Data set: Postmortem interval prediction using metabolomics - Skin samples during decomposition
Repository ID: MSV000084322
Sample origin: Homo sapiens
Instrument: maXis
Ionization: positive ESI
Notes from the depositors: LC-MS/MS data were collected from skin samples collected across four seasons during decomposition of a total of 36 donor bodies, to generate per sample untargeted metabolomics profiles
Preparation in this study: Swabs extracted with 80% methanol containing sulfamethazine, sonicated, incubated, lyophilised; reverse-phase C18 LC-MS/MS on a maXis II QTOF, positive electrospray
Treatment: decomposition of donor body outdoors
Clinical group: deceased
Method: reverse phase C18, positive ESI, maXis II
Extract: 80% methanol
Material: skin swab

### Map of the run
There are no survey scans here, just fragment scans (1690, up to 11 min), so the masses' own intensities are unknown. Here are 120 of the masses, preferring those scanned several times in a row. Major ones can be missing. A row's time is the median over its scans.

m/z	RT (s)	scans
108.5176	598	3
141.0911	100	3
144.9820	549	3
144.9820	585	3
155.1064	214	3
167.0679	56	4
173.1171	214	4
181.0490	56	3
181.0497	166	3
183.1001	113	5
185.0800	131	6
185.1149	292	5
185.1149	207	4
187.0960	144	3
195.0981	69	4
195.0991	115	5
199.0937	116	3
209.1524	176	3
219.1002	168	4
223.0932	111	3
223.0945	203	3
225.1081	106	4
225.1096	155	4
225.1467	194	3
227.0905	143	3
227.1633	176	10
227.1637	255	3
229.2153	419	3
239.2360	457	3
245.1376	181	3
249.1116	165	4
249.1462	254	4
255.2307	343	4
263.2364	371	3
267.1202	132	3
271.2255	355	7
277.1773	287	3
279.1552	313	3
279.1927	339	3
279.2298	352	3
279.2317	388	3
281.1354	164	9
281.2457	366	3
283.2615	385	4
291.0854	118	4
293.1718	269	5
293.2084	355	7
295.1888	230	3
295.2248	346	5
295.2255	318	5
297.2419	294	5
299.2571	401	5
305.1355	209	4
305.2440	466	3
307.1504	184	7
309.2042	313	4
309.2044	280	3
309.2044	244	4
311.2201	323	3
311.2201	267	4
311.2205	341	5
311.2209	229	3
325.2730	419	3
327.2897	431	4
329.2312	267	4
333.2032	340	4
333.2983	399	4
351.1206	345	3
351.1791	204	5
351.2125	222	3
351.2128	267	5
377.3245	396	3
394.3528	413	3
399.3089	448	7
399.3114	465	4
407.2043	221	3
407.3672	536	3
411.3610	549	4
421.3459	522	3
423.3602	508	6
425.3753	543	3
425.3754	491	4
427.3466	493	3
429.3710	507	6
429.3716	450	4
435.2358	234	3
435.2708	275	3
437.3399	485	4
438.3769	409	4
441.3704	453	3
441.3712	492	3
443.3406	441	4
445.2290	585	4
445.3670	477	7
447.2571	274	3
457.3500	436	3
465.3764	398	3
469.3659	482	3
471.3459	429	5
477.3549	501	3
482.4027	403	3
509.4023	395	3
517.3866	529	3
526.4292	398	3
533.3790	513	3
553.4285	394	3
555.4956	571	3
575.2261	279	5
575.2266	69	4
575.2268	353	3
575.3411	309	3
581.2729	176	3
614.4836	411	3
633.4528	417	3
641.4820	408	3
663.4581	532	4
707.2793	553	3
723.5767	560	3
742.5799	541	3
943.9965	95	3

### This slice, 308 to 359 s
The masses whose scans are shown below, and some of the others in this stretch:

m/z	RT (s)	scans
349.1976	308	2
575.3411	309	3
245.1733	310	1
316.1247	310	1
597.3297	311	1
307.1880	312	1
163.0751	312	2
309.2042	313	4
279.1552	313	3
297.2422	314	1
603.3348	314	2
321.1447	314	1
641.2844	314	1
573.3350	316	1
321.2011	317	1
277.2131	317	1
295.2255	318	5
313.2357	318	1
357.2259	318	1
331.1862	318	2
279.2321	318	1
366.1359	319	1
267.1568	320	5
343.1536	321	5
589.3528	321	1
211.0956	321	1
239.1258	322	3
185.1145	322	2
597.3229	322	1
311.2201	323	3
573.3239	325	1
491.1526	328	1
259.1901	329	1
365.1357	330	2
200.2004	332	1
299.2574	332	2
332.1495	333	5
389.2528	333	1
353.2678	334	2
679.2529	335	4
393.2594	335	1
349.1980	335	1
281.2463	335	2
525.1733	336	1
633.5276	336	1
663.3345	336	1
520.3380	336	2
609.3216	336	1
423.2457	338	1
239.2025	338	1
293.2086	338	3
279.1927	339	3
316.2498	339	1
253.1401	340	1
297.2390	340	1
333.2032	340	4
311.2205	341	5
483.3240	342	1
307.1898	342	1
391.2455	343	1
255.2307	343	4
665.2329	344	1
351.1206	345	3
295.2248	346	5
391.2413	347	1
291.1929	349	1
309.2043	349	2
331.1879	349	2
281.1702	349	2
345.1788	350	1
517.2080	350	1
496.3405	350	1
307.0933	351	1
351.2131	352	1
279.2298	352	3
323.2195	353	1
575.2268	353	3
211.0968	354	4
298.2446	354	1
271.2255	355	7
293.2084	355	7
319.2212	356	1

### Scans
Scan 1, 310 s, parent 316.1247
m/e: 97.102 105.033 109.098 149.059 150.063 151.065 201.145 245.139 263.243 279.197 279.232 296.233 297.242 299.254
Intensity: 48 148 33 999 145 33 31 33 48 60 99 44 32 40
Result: Best ion formula, uncertain: C18H19O5+. The selected precursor is its M+1 isotope peak. Confidence 0.73.

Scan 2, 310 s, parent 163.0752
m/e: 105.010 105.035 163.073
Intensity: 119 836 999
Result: Likely formula C10H10O2 ([M+H]+, ion C10H11O2+). This scan alone may not settle the call. Confidence 0.72.
Possible structures for C10H10O2 [M+H]+ (probability): Benzoylacetone, CC(=O)CC(=O)c1ccccc1: 11%; Allyl benzoate, C=CCOC(=O)c1ccccc1: 6%; [6-(2-methoxyethenyl)cyclohexa-2,4-dien-1-ylidene]methanone, COC=CC1C=CC=CC1=C=O: 5%; 1-(7-methoxycyclohepta-1,3,4,6-tetraen-1-yl)ethanone, COC1=CC=C=CC=C1C(C)=O: 4%; 1-hexa-1,3,5-triynoxybutan-2-ol, C#CC#CC#COCC(O)CC: 3%; something else: 71%
Annotated peaks: 105.035 = C7H5O+ (loss of C3H6O)

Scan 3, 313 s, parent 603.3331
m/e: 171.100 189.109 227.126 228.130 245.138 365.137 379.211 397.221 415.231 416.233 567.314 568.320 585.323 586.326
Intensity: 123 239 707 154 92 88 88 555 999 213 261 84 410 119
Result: Best ion formula, uncertain: C30H51O12+.
Annotated peaks: 171.100 = C9H15O3+; 227.126 = C12H19O4+; 245.138 = C12H21O5+; 379.211 = C21H31O6+; 397.221 = C21H33O7+; 415.231 = C21H35O8+; 567.314 = C30H47O10+ (loss of 2 H2O); 585.323 = C30H49O11+ (loss of H2O)

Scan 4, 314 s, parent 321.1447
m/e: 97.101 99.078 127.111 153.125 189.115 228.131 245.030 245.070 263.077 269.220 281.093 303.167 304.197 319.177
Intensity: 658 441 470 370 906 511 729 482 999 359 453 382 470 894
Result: Best ion formula, uncertain: C16H21N2O5+. The call may need more than this one scan.

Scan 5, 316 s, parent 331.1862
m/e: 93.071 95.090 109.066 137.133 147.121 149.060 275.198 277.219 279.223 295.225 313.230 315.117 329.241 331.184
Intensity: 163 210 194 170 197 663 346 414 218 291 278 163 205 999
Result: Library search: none. No confident formula. Fragments with one fitting formula: 137.133 C10H17+, 93.071 C7H9+.

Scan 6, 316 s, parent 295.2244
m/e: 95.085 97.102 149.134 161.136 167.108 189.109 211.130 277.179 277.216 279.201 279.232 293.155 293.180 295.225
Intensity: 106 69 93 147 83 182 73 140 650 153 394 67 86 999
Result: Best ion formula, uncertain: C18H31O3+.

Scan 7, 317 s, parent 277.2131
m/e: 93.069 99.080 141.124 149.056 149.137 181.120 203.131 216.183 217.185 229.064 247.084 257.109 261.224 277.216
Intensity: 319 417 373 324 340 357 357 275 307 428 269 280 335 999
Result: Best ion formula, uncertain: C18H29O2+. This scan alone may not settle the call. Much of the strong signal is not assigned to this ion.

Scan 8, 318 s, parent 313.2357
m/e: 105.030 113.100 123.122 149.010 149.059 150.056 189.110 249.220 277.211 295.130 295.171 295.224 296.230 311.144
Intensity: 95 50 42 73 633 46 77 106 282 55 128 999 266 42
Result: Composition C18H33O4+; not identified further. This scan alone may not settle the call. Confidence 0.98.
Annotated peaks: 149.059 = C9H9O2+; 189.110 = C9H17O4+; 249.220 = C17H29O+ (loss of CH2O2 + H2O); 295.224 = C18H31O3+ (loss of H2O)

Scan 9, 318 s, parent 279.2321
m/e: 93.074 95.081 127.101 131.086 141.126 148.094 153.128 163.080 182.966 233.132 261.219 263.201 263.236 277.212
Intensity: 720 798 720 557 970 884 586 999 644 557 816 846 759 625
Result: Best ion formula, uncertain: C18H31O2+. This scan alone may not settle the call.

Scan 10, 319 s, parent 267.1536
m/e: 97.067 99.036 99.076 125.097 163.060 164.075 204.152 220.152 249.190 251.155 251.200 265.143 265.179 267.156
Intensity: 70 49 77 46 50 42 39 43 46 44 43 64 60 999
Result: Best ion formula, uncertain: C13H24NaO4+. This ion alone may not settle the call.

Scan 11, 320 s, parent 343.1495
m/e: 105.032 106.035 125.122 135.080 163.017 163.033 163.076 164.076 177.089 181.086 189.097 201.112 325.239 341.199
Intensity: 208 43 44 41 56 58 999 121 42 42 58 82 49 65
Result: [M+H]+ of C20H22O5, probably Di(propylene glycol) dibenzoate, CC(COCC(C)OC(=O)c1ccccc1)OC(=O)c1ccccc1. This scan alone may not settle the call. Confidence 0.76.
Possible structures for C20H22O5 [M+H]+ (probability): Di(propylene glycol) dibenzoate, CC(COCC(C)OC(=O)c1ccccc1)OC(=O)c1ccccc1: 76%; 2-(2-benzoyloxypropoxy)propyl benzoate, CC(COC(=O)c1ccccc1)OCC(C)OC(=O)c1ccccc1: 3%; something else: 21%
Annotated peaks: 105.032 = C7H5O+ benzoyl; 135.080 = C9H11O+; 163.076 = C10H11O2+ (*CC(C)OC(=O)c1ccccc1); 181.086 = C10H13O3+ (*OCC(C)OC(=O)c1ccccc1); 201.112 = C10H17O4+

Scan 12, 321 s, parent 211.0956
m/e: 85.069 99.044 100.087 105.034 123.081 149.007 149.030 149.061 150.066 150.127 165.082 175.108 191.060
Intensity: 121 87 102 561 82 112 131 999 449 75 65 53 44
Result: [M+H]+ of C11H14O4, probably 2-(2-Hydroxyethoxy)ethyl benzoate, O=C(OCCOCCO)c1ccccc1. Confidence 0.72. Class: Benzene and substituted derivatives.
Possible structures for C11H14O4 [M+H]+ (probability): 2-(2-Hydroxyethoxy)ethyl benzoate, O=C(OCCOCCO)c1ccccc1: 72%; something else: 28%
Annotated peaks: 99.044 = C5H7O2+; 105.034 = C7H5O+ benzoyl; 123.081 = C8H11O+ (loss of C3H4O3); 149.061 = C9H9O2+ (*CCOC(=O)c1ccccc1)

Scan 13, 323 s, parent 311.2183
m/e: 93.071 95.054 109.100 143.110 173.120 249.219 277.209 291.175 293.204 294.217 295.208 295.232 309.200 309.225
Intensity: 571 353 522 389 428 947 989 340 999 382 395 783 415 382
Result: Best ion formula, uncertain: C18H31O4+. This scan alone may not settle the call. Much of the strong signal is not assigned to this ion.

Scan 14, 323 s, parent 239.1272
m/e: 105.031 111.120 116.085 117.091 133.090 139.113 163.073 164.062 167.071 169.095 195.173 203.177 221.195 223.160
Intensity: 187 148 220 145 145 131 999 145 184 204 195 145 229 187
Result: Composition C13H19O4+; not identified further. This scan alone may not settle the call. Much of the strong signal is not assigned to this ion.

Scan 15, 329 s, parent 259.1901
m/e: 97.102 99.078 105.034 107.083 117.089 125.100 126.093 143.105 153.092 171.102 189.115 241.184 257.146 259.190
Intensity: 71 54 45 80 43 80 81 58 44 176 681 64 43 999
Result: Best ion formula, uncertain: C14H27O4+.

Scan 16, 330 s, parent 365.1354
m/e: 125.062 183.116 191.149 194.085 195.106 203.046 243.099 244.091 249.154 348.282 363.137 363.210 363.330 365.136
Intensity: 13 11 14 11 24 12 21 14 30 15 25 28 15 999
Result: Composition C20H22NaO5+; not identified further. This ion alone may not settle the call.

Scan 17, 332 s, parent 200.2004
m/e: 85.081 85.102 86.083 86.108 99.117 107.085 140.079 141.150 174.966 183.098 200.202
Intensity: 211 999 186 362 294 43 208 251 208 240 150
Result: Likely formula C12H25NO ([M+H]+, ion C12H26NO+). Confidence 0.79.
Possible structures for C12H25NO [M+H]+ (probability): Dodecanamide, CCCCCCCCCCCC(N)=O: 13%; something else: 87%
Annotated peaks: 85.102 = C6H13+; 99.117 = C7H15+; 107.085 = C8H11+; 200.202 = C12H26NO+ (precursor)

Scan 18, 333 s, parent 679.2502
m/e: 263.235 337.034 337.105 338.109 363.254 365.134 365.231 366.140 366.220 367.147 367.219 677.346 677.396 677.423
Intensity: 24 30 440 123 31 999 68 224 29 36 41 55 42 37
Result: Best ion formula, uncertain: C38H40NaO10+. This ion alone may not settle the call. Confidence 0.72.

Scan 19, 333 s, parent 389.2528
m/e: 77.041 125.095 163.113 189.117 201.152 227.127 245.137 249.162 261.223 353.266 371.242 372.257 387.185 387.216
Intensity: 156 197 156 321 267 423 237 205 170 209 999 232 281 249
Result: Composition C20H37O7+; not identified further. This scan alone may not settle the call. Much of the strong signal is not assigned to this ion.

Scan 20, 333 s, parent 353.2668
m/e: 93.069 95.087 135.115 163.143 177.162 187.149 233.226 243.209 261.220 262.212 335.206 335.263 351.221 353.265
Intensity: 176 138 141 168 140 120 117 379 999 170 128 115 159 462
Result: Tentatively the lipid MG 18:3 (C21H36O4, [M+H]+). Confidence 0.57.
Annotated peaks: 93.069 = C7H9+; 95.087 = C7H11+; 177.162 = C13H21+; 187.149 = C14H19+; 233.226 = C17H29+; 243.209 = C18H27+; 261.220 = C18H29O+ (loss of C3H8O3); 353.265 = C21H37O4+ (precursor)

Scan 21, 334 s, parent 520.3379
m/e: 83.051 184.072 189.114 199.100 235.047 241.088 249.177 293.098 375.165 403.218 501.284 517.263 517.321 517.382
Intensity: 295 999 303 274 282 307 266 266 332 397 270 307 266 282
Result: Composition C26H51NO7P+; not identified further. This scan alone may not settle the call.

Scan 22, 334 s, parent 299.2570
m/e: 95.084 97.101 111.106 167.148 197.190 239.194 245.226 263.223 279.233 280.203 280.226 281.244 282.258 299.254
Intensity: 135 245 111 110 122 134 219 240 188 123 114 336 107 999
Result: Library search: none. No confident formula. Losses from the precursor: 3 H2O to 245.226. Fragments with one fitting formula: 97.101 C7H13+.

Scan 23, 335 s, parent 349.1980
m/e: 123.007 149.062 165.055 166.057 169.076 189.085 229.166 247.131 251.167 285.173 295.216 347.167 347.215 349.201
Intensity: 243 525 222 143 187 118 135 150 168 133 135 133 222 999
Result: Best ion formula, uncertain: C18H30NaO5+. This ion alone may not settle the call. Much of the strong signal is not assigned to this ion.

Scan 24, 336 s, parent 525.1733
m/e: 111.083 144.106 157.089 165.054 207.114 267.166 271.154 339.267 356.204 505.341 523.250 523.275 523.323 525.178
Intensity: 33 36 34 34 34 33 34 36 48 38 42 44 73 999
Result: Composition C26H30NaO10+; not identified further. This ion alone may not settle the call.

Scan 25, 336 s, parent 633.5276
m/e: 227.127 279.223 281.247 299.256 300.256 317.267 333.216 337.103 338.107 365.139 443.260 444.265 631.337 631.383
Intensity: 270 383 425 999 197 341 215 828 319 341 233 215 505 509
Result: Composition C36H73O8+; not identified further. This scan alone may not settle the call.

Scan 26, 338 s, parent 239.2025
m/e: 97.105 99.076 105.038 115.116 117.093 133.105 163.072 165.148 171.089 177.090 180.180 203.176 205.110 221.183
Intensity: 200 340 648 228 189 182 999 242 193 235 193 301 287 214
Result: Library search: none. No confident formula. Fragments with one fitting formula: 117.093 C6H13O2+.

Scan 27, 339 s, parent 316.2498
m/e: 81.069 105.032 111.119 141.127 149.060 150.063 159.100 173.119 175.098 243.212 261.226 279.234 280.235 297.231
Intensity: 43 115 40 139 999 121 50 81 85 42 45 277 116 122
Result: Best ion formula, uncertain: C17H34NO4+. The call may need more than this one scan. Confidence 0.54.
Annotated peaks: 81.069 = C6H9+; 141.127 = C9H17O+; 149.060 = C9H9O2+; 173.119 = C9H17O3+; 175.098 = C8H15O4+

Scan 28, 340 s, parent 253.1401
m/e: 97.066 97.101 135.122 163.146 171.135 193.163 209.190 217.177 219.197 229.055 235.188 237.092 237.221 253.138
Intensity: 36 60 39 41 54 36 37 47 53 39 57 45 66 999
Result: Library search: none. No confident formula. Fragments with one fitting formula: 97.101 C7H13+, 97.066 C6H9O+.

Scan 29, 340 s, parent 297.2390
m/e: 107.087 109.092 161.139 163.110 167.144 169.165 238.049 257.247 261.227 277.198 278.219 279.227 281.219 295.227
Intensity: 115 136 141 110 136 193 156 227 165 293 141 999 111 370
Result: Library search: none. Candidate ion formulas, none certain: C14H29N6O+, score 0.26. Fragments with one fitting formula: 161.139 C6H17N4O+, 107.087 C8H11+.

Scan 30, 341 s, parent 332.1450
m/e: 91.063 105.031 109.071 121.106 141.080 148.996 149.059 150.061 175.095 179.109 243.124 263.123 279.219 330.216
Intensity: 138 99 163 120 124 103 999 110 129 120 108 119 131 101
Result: Likely formula C18H18O5 ([M+NH4]+, ion C18H22NO5+). This scan alone may not settle the call. Confidence 0.70.
Possible structures for C18H18O5 [M+NH4]+ (probability): Diethylene glycol dibenzoate, O=C(OCCOCCOC(=O)c1ccccc1)c1ccccc1: 32%; something else: 68%
Annotated peaks: 149.059 = C9H9O2+; 175.095 = C8H15O4+; 243.124 = C12H19O5+ (loss of C6H3N)

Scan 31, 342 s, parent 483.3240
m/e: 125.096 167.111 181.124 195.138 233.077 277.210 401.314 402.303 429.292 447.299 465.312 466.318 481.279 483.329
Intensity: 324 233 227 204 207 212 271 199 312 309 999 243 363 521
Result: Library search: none. No confident formula. Losses from the precursor: H2O to 465.312, 3 H2O to 429.292.

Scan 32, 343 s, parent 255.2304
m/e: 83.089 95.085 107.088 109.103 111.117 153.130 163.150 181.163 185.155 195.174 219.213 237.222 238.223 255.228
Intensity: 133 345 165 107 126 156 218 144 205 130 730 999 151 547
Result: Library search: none. No confident formula. Losses from the precursor: H2O to 237.222. Fragments with one fitting formula: 111.117 C8H15+.

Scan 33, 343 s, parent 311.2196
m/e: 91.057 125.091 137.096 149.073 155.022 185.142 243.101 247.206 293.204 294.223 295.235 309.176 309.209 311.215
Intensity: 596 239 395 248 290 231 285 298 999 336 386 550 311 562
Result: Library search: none. No confident formula. Losses from the precursor: CH2O2 + H2O to 247.206.

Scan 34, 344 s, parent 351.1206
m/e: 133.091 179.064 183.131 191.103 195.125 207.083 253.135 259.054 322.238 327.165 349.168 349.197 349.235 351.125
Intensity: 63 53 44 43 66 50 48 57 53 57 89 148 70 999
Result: Composition C19H20NaO5+; not identified further. This ion alone may not settle the call.

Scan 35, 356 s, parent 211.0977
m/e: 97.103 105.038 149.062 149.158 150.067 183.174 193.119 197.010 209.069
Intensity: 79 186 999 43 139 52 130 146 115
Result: Composition C11H15O4+; not identified further. This scan alone may not settle the call. Much of the strong signal is not assigned to this ion.

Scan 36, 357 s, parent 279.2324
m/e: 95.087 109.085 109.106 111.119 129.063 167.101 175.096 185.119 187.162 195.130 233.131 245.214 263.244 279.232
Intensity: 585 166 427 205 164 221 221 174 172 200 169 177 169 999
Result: Composition C18H31O2+; not identified further. This scan alone may not settle the call. Much of the strong signal is not assigned to this ion.

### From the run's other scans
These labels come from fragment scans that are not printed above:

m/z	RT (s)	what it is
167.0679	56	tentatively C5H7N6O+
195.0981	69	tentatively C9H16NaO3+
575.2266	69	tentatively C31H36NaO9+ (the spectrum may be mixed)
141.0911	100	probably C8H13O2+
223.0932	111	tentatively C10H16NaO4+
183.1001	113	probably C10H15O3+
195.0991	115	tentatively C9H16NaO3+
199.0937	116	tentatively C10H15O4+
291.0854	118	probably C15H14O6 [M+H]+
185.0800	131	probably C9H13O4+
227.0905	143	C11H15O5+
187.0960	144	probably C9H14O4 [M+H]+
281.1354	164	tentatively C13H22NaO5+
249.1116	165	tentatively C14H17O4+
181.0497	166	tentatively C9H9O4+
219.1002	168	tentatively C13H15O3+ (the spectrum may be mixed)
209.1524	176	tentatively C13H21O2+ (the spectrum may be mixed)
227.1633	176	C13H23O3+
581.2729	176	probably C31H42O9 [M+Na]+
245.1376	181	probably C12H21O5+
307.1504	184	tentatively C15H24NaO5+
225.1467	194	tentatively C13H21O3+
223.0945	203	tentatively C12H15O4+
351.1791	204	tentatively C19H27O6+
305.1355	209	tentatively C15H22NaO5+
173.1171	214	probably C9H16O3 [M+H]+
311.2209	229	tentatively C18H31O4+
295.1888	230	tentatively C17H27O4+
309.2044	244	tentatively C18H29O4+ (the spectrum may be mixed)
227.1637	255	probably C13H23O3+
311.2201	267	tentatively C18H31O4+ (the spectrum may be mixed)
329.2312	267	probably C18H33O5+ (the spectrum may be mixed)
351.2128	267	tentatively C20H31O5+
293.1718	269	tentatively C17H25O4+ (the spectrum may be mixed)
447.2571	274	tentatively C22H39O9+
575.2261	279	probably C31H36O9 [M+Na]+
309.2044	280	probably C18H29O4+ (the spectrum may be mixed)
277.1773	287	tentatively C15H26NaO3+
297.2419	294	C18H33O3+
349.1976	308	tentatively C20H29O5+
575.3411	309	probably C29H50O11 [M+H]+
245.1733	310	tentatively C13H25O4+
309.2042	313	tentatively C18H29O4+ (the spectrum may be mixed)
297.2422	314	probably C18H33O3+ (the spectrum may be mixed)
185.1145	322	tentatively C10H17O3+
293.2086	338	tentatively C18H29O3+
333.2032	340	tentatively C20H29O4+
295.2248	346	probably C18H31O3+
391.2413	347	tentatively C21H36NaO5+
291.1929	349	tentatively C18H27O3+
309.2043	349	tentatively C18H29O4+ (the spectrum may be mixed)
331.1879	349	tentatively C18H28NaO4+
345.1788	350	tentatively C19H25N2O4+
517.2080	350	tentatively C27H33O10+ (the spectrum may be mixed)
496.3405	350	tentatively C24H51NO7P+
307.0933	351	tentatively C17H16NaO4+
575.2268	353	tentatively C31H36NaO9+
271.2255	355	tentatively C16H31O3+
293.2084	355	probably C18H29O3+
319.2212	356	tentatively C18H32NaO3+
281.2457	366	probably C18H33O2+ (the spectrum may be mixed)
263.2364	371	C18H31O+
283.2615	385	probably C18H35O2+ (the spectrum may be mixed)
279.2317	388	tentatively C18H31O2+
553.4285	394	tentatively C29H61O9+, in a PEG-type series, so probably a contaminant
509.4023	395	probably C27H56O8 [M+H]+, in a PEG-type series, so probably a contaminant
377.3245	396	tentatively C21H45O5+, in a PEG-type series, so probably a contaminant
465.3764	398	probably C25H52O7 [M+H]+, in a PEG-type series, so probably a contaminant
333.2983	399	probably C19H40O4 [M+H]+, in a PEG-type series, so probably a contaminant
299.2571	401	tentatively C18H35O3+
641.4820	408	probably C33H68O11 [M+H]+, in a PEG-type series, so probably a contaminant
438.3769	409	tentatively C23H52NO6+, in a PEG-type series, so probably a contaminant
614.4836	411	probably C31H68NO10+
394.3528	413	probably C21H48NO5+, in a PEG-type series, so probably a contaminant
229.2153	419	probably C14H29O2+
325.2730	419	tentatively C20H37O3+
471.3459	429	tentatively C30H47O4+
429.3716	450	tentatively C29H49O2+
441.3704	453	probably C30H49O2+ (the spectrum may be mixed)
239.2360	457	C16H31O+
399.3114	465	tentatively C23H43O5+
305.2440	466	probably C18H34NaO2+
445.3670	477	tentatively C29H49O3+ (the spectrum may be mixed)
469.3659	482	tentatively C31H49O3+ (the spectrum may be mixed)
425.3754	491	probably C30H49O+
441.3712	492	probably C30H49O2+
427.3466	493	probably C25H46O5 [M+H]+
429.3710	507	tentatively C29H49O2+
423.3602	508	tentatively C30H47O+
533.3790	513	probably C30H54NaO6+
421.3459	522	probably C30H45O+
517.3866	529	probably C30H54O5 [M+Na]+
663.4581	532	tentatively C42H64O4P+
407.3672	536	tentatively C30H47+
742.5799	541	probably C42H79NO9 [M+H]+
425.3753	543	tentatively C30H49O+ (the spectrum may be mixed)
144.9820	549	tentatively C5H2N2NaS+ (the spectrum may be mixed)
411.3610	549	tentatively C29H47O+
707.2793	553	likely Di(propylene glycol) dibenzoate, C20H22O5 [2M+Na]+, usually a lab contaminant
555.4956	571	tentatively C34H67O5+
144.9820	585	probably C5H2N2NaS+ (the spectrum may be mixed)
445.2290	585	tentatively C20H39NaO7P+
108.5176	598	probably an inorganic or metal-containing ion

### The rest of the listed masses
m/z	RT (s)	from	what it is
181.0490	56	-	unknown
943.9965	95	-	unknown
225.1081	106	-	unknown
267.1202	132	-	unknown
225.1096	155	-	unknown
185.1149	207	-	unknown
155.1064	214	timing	probably [M+H-H2O]+ of the molecule that gives 173.1171 (C9H16O3)
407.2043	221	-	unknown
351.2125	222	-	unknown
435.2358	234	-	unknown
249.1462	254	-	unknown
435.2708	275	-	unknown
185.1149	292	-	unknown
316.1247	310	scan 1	perhaps an isotope peak of C18H19O5+
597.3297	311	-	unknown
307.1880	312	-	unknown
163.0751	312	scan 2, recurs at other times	probably C10H10O2 [M+H]+ (perhaps background, or a peak's tail)
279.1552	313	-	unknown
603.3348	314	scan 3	tentatively C30H51O12+
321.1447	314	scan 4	tentatively C16H21N2O5+
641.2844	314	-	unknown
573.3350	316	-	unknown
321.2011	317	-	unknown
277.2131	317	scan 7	tentatively C18H29O2+ (the spectrum may be mixed)
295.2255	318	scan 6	tentatively C18H31O3+
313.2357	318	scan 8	probably C18H33O4+
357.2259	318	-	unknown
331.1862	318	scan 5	unknown
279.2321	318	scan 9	tentatively C18H31O2+
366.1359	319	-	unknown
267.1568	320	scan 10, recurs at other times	tentatively C13H24NaO4+ (perhaps background, or a peak's tail)
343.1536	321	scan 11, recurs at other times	likely Di(propylene glycol) dibenzoate, C20H22O5 [M+H]+, usually a lab contaminant (perhaps background, or a peak's tail)
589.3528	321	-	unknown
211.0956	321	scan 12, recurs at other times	likely 2-(2-Hydroxyethoxy)ethyl benzoate, C11H14O4 [M+H]+, usually a lab contaminant (perhaps background, or a peak's tail)
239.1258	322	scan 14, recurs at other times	probably C13H19O4+ (the spectrum may be mixed) (perhaps background, or a peak's tail)
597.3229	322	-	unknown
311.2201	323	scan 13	tentatively C18H31O4+ (the spectrum may be mixed)
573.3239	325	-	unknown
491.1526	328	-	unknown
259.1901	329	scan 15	tentatively C14H27O4+
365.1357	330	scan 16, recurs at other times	probably C20H22NaO5+ (perhaps background, or a peak's tail)
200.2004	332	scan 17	probably C12H25NO [M+H]+
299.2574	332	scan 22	unknown
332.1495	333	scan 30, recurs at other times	probably C18H18O5 [M+NH4]+ (perhaps background, or a peak's tail)
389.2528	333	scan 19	probably C20H37O7+ (the spectrum may be mixed)
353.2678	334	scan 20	tentatively MG 18:3, C21H36O4 [M+H]+
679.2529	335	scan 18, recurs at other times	tentatively C38H40NaO10+ (perhaps background, or a peak's tail)
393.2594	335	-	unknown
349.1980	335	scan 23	tentatively C18H30NaO5+ (the spectrum may be mixed)
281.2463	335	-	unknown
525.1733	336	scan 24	probably C26H30NaO10+
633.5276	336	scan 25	probably C36H73O8+
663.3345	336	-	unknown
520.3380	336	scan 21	probably C26H51NO7P+
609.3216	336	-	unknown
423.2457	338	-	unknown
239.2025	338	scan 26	unknown
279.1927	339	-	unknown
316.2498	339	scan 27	tentatively C17H34NO4+
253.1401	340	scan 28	unknown
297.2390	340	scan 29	unknown
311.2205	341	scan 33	unknown
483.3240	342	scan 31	unknown
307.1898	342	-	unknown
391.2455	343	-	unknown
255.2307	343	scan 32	unknown
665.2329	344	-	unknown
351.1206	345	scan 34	probably C19H20NaO5+
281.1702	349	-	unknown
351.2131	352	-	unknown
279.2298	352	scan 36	probably C18H31O2+ (the spectrum may be mixed)
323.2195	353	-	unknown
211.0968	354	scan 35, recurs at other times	probably C11H15O4+ (the spectrum may be mixed) (perhaps background, or a peak's tail)
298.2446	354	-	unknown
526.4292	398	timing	probably [M+NH4]+ of the molecule that gives 509.4023 (C27H56O8), in a PEG-type series, so probably a contaminant
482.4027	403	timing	probably [M+NH4]+ of the molecule that gives 465.3764 (C25H52O7), in a PEG-type series, so probably a contaminant
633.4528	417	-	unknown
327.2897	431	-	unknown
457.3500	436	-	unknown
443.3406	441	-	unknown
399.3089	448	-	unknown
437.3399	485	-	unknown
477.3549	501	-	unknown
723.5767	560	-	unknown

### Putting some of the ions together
- At 214 s, 2 masses probably come from one molecule, C9H16O3: 173.1171 [M+H]+ and 155.1064 [M+H-H2O]+.
- At 395 s, 2 masses probably come from one molecule, C27H56O8, in a PEG-type series, so probably a contaminant: 509.4023 [M+H]+ and 526.4292 [M+NH4]+.
- At 398 s, 2 masses probably come from one molecule, C25H52O7, in a PEG-type series, so probably a contaminant: 465.3764 [M+H]+ and 482.4027 [M+NH4]+.